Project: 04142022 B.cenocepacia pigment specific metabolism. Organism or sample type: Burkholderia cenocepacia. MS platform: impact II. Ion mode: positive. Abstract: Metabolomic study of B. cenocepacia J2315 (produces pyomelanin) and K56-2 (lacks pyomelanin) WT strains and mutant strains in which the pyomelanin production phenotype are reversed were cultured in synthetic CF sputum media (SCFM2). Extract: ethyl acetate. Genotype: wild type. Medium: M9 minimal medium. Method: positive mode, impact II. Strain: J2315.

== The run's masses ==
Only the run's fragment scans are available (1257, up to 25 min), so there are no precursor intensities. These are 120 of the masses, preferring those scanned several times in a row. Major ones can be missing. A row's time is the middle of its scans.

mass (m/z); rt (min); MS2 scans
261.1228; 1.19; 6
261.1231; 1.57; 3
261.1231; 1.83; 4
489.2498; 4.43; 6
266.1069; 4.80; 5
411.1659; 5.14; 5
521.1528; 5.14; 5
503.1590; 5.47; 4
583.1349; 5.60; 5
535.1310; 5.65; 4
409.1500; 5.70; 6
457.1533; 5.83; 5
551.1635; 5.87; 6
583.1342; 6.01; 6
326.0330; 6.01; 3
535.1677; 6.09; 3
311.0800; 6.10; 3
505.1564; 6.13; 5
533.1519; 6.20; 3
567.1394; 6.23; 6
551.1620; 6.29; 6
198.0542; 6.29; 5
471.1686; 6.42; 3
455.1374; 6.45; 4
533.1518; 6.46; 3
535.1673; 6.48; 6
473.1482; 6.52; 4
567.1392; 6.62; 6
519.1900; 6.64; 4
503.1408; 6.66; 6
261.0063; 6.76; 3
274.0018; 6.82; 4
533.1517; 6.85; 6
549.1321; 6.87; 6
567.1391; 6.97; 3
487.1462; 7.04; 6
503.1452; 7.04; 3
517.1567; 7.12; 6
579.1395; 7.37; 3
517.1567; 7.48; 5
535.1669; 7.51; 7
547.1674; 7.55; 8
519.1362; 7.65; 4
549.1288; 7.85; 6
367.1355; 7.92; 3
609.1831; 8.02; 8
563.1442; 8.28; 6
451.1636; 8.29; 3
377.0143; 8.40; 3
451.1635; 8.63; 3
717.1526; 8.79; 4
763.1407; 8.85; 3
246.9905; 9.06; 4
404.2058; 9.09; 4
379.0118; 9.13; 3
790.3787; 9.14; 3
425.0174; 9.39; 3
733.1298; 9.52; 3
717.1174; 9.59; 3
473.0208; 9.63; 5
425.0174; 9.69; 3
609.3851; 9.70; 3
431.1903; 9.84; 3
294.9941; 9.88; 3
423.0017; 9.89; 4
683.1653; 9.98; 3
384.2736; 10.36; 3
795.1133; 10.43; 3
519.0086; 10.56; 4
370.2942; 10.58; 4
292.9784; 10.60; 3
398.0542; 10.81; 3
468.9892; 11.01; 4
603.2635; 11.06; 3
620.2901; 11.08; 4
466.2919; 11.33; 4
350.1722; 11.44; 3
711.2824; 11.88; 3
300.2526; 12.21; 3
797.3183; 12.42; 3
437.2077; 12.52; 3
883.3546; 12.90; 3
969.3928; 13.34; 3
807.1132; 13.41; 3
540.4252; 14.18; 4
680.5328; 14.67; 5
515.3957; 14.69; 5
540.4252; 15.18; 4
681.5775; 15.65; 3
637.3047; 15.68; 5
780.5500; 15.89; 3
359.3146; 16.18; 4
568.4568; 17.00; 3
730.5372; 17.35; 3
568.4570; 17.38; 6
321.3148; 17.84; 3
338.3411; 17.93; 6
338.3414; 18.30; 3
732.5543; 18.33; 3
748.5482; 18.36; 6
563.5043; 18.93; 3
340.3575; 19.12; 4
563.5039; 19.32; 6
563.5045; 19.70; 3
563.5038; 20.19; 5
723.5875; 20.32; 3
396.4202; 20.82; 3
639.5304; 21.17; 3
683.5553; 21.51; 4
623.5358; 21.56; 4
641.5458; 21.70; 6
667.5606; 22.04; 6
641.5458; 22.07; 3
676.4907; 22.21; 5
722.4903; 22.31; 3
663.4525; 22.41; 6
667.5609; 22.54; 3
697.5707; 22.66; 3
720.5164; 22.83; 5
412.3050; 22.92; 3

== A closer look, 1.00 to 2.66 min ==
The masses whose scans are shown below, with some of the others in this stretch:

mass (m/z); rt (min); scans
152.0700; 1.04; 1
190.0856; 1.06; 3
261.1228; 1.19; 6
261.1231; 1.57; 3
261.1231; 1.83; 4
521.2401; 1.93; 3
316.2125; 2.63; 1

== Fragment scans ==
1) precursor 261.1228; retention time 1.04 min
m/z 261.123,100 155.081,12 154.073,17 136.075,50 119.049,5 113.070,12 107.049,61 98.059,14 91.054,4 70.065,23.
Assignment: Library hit: cyclo(tyrosyl-prolyl); C14H16N2O3; [M+H]+; O=C1C(Cc2ccc(O)cc2)N=C(O)C2CCCN12. A positional isomer or stereoisomer could give the same spectrum.

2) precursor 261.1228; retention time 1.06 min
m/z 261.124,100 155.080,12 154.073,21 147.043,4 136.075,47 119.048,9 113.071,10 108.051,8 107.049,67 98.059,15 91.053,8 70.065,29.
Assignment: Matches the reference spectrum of cyclo(tyrosyl-prolyl). Formula C14H16N2O3, ion [M+H]+, structure O=C1C(Cc2ccc(O)cc2)N=C(O)C2CCCN12.

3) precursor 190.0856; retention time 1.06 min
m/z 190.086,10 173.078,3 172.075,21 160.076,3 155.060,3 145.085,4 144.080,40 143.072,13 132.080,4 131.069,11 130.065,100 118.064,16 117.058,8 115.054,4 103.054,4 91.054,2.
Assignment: Level 3: related to the [M+H]+ ion of Indolelactic acid, O=C(O)C(O)Cc1c[nH]c2ccccc12, with -O (-15.9949 Da). Formula C11H11NO2, [M+H]+. Probably one oxygen fewer (a deoxy form); the site is not known. The link is tentative.

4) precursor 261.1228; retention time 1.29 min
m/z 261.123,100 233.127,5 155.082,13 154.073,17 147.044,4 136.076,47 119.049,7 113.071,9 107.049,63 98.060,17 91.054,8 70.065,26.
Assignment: Putatively cyclo(tyrosyl-prolyl) (C14H16N2O3, [M+H]+): O=C1C(Cc2ccc(O)cc2)N=C(O)C2CCCN12

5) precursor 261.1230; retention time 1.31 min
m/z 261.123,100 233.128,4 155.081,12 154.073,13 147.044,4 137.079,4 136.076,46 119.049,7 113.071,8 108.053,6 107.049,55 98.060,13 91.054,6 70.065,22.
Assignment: C14H16N2O3, seen as [M+H]+. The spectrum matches cyclo(tyrosyl-prolyl), O=C1C(Cc2ccc(O)cc2)N=C(O)C2CCCN12 (MSI level 2). Stereochemistry is not determined.

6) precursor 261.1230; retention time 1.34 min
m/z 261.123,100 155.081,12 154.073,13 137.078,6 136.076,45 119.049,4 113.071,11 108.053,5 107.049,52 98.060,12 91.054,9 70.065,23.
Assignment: [M+H]+ of cyclo(tyrosyl-prolyl) (C14H16N2O3); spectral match. O=C1C(Cc2ccc(O)cc2)N=C(O)C2CCCN12

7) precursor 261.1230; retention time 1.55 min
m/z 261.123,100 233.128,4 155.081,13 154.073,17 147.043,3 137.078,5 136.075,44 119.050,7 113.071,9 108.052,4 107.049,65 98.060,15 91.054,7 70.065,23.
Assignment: Neutral formula C14H16N2O3 ([M+H]+); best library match cyclo(tyrosyl-prolyl), SMILES O=C1C(Cc2ccc(O)cc2)N=C(O)C2CCCN12.

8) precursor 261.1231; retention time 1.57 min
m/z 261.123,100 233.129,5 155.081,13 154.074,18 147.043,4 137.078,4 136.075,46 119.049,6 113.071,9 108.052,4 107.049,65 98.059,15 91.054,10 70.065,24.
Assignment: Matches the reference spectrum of cyclo(tyrosyl-prolyl). Formula C14H16N2O3, ion [M+H]+, structure O=C1C(Cc2ccc(O)cc2)N=C(O)C2CCCN12.

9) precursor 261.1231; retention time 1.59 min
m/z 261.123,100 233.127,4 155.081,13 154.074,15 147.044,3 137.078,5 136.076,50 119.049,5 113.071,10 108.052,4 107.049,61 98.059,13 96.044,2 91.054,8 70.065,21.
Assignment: [M+H]+, C14H16N2O3, C12CCCN1C(=O)C(Cc1ccc(O)cc1)N=C2O, cyclo(tyrosyl-prolyl) [level 2]

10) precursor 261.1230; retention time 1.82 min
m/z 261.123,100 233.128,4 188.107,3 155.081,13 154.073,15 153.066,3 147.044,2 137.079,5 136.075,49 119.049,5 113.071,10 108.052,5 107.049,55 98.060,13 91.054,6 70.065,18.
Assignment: Level 2: cyclo(tyrosyl-prolyl) | C14H16N2O3 | [M+H]+ | O=C1C(Cc2ccc(O)cc2)N=C(O)C2CCCN12

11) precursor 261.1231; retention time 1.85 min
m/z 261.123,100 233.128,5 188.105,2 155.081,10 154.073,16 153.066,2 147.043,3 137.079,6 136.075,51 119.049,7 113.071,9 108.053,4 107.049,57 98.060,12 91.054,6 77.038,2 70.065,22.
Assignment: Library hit: cyclo(tyrosyl-prolyl); C14H16N2O3; [M+H]+; Oc1ccc(CC2N=C(O)C3CCCN3C2=O)cc1.

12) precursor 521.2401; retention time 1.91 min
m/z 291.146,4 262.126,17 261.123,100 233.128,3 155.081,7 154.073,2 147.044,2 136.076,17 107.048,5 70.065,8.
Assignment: Ion formula C28H33N4O6+; adduct and structure open. (p = 1.00)

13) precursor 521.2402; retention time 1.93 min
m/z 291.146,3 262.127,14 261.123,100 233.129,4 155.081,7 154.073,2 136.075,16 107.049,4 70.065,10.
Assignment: Ion formula C28H33N4O6+; adduct and structure open. (p = 1.00)

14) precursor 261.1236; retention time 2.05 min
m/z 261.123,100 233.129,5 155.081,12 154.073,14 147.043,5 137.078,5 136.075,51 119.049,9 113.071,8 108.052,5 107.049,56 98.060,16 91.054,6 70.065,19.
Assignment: C14H16N2O3, seen as [M+H]+. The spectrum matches cyclo(tyrosyl-prolyl), c1(CC2N=C(O)C3CCCN3C2=O)ccc(O)cc1 (MSI level 2).

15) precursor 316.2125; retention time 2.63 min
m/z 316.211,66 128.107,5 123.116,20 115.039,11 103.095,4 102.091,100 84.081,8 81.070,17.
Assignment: Likely formula C16H29NO5 ([M+H]+, ion C16H30NO5+). (p = 0.91).
Candidates for C16H29NO5 [M+H]+, with the chance of each: COC(=O)CCC(=O)OCCN1C(C)(C)CC(O)CC1(C)C 10%; CC1(C)CC(OC(=O)CCCC(=O)O)CC(C)(C)N1CCO (in silico) 3%; COC(=O)CCC(=O)OC1CC(C)(C)N(CCO)C(C)(C)C1 (in silico) 3%; something else 84%

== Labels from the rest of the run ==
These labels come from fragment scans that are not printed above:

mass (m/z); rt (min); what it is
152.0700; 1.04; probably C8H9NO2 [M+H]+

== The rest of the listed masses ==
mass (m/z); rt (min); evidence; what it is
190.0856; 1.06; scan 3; probably C11H11NO2 [M+H]+
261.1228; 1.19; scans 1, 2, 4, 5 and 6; putatively cyclo(tyrosyl-prolyl), C14H16N2O3 [M+H]+
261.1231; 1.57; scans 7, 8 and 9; putatively cyclo(tyrosyl-prolyl), C14H16N2O3 [M+H]+
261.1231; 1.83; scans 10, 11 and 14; putatively cyclo(tyrosyl-prolyl), C14H16N2O3 [M+H]+
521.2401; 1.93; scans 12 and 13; C28H33N4O6+
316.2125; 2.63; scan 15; probably C16H29NO5 [M+H]+